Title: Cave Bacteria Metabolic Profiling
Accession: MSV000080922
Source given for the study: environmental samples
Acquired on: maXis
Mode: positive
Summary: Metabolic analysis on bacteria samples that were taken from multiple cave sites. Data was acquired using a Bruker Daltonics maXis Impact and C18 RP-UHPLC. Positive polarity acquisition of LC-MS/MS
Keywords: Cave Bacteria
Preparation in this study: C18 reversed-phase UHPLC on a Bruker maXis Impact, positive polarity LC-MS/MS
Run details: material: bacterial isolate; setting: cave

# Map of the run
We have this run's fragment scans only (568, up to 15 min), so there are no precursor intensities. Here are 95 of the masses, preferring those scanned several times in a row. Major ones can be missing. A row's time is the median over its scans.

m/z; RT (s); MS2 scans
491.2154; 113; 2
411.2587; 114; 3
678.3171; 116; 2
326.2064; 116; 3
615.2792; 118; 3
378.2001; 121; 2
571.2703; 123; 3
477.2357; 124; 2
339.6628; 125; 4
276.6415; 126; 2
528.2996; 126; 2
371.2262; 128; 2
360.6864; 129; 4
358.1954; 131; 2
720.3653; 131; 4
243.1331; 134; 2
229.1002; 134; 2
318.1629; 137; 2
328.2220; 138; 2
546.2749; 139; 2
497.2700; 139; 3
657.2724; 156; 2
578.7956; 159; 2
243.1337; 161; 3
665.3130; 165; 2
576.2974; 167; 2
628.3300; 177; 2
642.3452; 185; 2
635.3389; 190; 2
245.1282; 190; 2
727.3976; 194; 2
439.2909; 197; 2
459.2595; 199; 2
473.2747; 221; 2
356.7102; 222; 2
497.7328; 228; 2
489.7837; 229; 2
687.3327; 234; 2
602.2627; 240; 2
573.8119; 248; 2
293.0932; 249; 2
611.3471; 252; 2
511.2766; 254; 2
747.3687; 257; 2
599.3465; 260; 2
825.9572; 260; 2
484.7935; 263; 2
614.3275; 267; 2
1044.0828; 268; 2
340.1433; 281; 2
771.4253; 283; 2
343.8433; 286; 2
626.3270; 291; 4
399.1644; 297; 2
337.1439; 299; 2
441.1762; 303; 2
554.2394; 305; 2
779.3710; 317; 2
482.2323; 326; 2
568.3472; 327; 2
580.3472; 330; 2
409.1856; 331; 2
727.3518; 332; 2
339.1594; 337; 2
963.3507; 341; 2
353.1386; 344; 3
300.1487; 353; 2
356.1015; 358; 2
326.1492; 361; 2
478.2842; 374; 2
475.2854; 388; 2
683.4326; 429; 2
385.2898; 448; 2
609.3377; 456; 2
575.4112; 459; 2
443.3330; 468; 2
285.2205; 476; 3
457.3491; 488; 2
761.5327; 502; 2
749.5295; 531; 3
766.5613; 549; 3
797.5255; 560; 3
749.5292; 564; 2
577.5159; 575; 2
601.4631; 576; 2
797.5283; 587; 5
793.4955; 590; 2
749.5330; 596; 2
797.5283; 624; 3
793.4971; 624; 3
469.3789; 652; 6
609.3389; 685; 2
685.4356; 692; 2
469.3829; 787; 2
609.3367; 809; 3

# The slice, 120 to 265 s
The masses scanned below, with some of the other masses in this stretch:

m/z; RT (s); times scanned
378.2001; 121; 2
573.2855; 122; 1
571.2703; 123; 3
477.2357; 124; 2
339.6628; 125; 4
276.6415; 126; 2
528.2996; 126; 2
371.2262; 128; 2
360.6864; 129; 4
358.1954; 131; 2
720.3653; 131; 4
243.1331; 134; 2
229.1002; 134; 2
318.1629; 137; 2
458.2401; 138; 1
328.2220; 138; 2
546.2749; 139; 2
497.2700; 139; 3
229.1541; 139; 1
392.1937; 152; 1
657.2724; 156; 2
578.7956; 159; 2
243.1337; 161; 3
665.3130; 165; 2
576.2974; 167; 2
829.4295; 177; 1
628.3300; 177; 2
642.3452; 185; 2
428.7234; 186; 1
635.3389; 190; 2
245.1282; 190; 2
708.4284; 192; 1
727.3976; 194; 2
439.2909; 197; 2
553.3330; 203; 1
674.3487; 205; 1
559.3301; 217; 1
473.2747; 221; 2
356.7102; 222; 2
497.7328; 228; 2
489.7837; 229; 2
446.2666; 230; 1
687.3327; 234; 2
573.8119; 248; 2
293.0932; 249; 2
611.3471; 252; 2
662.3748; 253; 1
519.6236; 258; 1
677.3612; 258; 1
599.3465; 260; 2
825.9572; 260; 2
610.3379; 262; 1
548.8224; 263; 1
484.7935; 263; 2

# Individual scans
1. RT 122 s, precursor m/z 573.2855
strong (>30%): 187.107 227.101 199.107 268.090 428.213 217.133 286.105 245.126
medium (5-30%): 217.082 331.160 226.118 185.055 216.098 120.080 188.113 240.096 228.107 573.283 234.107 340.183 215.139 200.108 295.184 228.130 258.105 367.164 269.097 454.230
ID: Ion C24H41N6O10+, likely [M+H]+ of C24H40N6O10; structure open. (p = 0.89).
Fragment ions: 120.080: C8H10N+ | 187.107: C8H15N2O3+ | 199.107: C9H15N2O3+ | 215.139: C10H19N2O3+ | 216.098: C8H14N3O4+ | 217.133: C13H17N2O+ | 226.118: C10H16N3O3+ | 228.130: C5H18N5O5+ | 234.107: C8H16N3O5+ | 295.184: C12H27N2O6+ | 454.230: C20H32N5O7+ | 573.283: C24H41N6O10+ precursor

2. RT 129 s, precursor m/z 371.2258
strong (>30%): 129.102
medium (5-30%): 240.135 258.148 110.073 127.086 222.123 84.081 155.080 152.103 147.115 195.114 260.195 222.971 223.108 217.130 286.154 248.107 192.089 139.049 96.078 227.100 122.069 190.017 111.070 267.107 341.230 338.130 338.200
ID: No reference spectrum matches. No formula scored well. Small ions: 84.081 C5H10N+.

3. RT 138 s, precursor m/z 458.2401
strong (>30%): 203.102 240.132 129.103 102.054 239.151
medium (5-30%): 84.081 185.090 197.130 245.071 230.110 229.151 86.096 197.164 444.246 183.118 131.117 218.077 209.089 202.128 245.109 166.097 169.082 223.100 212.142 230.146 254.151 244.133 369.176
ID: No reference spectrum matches. No formula scored well. Small ions: 102.054 C4H8NO2+, 86.096 C5H12N+, 84.081 C5H10N+.

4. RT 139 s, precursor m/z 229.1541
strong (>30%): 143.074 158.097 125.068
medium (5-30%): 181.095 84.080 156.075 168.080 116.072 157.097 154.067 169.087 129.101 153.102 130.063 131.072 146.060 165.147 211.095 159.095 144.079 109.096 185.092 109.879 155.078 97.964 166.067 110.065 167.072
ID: Tentative composition C11H21N2O3+. A better scan would help confirm this.

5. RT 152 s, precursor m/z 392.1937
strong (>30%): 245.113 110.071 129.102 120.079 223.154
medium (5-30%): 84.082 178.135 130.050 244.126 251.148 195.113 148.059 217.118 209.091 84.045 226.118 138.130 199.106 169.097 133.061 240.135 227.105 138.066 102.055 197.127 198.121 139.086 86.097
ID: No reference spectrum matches. No formula scored well. Small ions: 138.130 C9H16N+, 102.055 C4H8NO2+, 86.097 C5H12N+, 84.082 C5H10N+, 84.045 C4H6NO+.

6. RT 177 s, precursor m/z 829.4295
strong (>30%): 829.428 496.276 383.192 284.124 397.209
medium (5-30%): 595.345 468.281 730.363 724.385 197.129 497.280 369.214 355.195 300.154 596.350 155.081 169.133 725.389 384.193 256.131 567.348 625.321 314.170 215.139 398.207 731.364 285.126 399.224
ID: Tentative composition C36H61N8O14+. (p = 0.64).
Fragment ions: 155.081: C7H11N2O2+ | 169.133: C9H17N2O+ | 197.129: C10H17N2O2+ | 730.363: C31H52N7O13+ (C5H9NO lost) | 829.428: C36H61N8O14+ precursor

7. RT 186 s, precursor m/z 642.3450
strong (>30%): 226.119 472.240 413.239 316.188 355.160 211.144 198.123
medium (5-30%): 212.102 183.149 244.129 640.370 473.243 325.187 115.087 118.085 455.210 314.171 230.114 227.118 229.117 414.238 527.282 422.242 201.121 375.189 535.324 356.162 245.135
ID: Ion C28H48N7O10+, likely [M+H]+ of C28H47N7O10; structure open. A better scan would help confirm this. (p = 0.70).
Fragment ions: 115.087: C5H11N2O+ | 183.149: C10H19N2O+ | 198.123: C9H16N3O2+ | 211.144: C11H19N2O2+ | 226.119: C10H16N3O3+ | 227.118: C14H15N2O+

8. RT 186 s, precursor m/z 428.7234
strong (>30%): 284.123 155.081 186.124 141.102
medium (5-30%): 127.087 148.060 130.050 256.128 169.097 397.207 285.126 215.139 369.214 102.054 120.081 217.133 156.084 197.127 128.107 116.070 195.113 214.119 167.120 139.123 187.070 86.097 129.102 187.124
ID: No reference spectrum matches. No formula scored well. Small ions: 116.070 C5H10NO2+, 102.054 C4H8NO2+, 86.097 C5H12N+.

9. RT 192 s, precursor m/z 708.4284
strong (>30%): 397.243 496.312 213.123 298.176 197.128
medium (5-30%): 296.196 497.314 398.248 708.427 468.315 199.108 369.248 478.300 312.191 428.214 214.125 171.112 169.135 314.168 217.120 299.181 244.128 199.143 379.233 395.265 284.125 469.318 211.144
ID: [M+H]+ of C34H57N7O9; probably CC(C)C(NC(=O)C(NC(=O)C1CCCN1C(=O)C(N)C(C)O)C(C)C)C(=O)NC(C(=O)N1CCCC1C(=O)N1CCCC1C(=O)O)C(C)C or a near isomer. (p = 0.78). Class: Polypeptides.
Fragment ions: 169.135: C9H17N2O+ | 197.128: C10H17N2O2+ | 199.108: C9H15N2O3+ | 199.143: C10H19N2O2+ | 211.144: C11H19N2O2+ | 213.123: C10H17N2O3+ | 708.427: C34H58N7O9+ precursor

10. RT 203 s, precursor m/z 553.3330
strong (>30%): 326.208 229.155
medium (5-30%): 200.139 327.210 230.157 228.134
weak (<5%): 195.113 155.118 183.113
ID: [M+H]+ of C26H44N6O7; a weak lead is CCC(C)C(NC(=O)C(N)CC(N)=O)C(=O)N1CCCC1C(=O)N1CCCC1C(=O)NC(CC(C)C)C(=O)O or something close to it. (p = 0.52). Class: Polypeptides.
Fragment ions: 155.118: C8H15N2O+ | 195.113: C10H15N2O2+ | 200.139: C9H18N3O2+ | 228.134: C10H18N3O3+ | 229.155: C11H21N2O3+

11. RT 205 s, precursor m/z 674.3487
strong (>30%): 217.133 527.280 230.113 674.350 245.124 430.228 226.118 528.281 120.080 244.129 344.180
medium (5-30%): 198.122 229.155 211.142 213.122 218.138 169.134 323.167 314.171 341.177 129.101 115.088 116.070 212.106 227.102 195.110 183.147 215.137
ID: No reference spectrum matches. No formula scored well. Small ions: 116.070 C5H10NO2+, 115.088 C5H11N2O+.

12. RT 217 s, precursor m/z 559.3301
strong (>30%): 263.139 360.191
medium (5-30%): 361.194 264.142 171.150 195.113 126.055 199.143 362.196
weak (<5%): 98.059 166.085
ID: [M+H]+ of C29H43N5O6; probably CC(C)C(N)C(=O)NC(C(=O)N1CCCC1C(=O)N1CCCC1C(=O)NC(Cc1ccccc1)C(=O)O)C(C)C or a near isomer. (p = 0.72) Class: Polypeptides. The selected precursor is its M+1 isotope peak.

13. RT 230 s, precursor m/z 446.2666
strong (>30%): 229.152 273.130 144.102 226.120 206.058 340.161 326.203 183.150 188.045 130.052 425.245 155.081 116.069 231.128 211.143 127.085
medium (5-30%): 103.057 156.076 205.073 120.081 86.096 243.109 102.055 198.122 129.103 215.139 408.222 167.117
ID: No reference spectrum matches. No formula scored well. Small ions: 116.069 C5H10NO2+, 102.055 C4H8NO2+, 86.096 C5H12N+.

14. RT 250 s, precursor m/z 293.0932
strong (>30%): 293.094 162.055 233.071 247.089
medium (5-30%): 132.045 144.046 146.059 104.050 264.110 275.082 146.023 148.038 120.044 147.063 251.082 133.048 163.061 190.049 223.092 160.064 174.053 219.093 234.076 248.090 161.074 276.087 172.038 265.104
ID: Ion C17H13N2O3+, likely [M+H]+ of C17H12N2O3; structure open. (p = 0.86).
Candidates, with the chance of each: O=C1CC2(O)c3ccccc3N3C(=O)c4ccccc4N1C32 as [M+H]+: 18% | 2-[(2,5-dioxo-1-phenylpyrrolidin-3-yl)amino]benzoic acid, O=C(O)c1ccccc1NC1CC(=O)N(c2ccccc2)C1=O as [M+H-H2O]+: 7% | 3-(1,2-benzoxazol-3-yl)-1-phenylpyrrolidine-2,5-dione, O=C1CC(c2noc3ccccc23)C(=O)N1c1ccccc1 as [M+H]+: 4% | not listed: 71%
Fragment ions: 104.050: C7H6N+ | 120.044: C7H6NO+ | 132.045: C8H6NO+ | 144.046: C9H6NO+ | 146.059: C9H8NO+ | 148.038: C8H6NO2+ | 162.055: C9H8NO2+ | 172.038: C10H6NO2+ | 190.049: C10H8NO3+ | 219.093: C15H11N2+ (C2H2O3 lost) | 233.071: C15H9N2O+ (C2H4O2 lost) | 247.089: C16H11N2O+ (CH2O2 lost) | 251.082: C15H11N2O2+ (C2H2O lost) | 275.082: C17H11N2O2+ (H2O lost) | 293.094: C17H13N2O3+ precursor

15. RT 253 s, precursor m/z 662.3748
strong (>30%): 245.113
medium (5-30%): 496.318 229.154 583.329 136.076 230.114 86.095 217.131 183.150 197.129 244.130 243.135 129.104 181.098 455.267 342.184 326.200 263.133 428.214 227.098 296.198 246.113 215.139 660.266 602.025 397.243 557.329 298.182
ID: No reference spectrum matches. No formula scored well. Small ions: 86.095 C5H12N+.

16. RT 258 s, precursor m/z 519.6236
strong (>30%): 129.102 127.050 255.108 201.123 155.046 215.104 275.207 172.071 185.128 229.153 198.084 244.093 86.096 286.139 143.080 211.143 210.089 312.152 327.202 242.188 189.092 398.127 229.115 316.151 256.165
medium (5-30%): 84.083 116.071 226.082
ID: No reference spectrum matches. No formula scored well. Small ions: 116.071 C5H10NO2+, 86.096 C5H12N+, 84.083 C5H10N+.

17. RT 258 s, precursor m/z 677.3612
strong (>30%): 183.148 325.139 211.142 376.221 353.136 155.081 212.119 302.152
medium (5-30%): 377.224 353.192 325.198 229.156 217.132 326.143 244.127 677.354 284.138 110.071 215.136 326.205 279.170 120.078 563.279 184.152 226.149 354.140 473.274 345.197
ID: Ion C36H49N6O7+, likely [M+H]+ of C36H48N6O7; structure open. (p = 0.89). Class: Polypeptides. A better scan would help confirm this.
Fragment ions: 110.071: C5H8N3+ | 155.081: C7H11N2O2+ | 183.148: C10H19N2O+ | 212.119: C13H14N3+ | 226.149: C6H20N5O4+ | 229.156: C11H21N2O3+ | 345.197: C23H25N2O+

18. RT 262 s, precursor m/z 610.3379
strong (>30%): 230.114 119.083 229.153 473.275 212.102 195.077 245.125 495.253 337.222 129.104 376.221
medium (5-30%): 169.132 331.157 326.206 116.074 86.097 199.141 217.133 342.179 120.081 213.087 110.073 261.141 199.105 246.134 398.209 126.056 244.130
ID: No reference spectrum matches. No formula scored well. Small ions: 86.097 C5H12N+.

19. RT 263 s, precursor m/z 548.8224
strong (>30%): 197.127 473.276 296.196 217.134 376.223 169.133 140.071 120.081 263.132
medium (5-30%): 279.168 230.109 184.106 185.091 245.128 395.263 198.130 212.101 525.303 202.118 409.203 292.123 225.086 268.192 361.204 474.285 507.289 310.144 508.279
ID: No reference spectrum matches. No formula scored well.

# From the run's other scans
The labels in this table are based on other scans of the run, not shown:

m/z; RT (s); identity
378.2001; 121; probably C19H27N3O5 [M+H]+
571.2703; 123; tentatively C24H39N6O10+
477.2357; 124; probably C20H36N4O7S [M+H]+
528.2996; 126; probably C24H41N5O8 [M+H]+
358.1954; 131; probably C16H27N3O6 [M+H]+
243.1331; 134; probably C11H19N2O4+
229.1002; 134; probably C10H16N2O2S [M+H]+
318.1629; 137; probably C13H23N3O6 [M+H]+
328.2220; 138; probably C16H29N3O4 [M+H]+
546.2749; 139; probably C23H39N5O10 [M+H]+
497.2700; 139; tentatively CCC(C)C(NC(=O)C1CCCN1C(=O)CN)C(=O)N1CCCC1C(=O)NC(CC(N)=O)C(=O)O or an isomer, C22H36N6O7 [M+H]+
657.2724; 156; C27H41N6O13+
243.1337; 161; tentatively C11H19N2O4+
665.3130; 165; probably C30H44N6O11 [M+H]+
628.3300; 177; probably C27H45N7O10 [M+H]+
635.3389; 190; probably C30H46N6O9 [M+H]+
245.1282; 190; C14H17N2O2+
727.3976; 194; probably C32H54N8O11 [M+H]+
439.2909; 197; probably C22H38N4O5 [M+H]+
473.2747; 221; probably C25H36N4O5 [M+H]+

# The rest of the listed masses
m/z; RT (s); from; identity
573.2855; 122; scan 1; probably C24H40N6O10 [M+H]+
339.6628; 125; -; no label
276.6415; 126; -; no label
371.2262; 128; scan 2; no label
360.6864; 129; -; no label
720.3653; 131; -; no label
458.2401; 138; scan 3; no label
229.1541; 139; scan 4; tentatively C11H21N2O3+
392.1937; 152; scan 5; no label
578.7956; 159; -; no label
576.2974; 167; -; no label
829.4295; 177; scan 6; tentatively C36H61N8O14+
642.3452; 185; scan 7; probably C28H47N7O10 [M+H]+
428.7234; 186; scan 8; no label
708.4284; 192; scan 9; likely CC(C)C(NC(=O)C(NC(=O)C1CCCN1C(=O)C(N)C(C)O)C(C)C)C(=O)NC(C(=O)N1CCCC1C(=O)N1CCCC1C(=O)O)C(C)C or an isomer, C34H57N7O9 [M+H]+
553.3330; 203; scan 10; tentatively CCC(C)C(NC(=O)C(N)CC(N)=O)C(=O)N1CCCC1C(=O)N1CCCC1C(=O)NC(CC(C)C)C(=O)O or an isomer, C26H44N6O7 [M+H]+
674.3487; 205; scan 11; no label
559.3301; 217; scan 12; perhaps an isotope peak of C29H44N5O6+
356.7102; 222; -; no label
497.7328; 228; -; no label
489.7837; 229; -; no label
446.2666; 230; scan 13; no label
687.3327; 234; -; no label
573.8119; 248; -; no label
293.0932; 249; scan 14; probably C17H12N2O3 [M+H]+
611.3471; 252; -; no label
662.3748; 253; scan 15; no label
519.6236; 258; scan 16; no label
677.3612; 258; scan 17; probably C36H48N6O7 [M+H]+
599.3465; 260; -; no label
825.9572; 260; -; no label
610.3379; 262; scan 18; no label
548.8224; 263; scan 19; no label
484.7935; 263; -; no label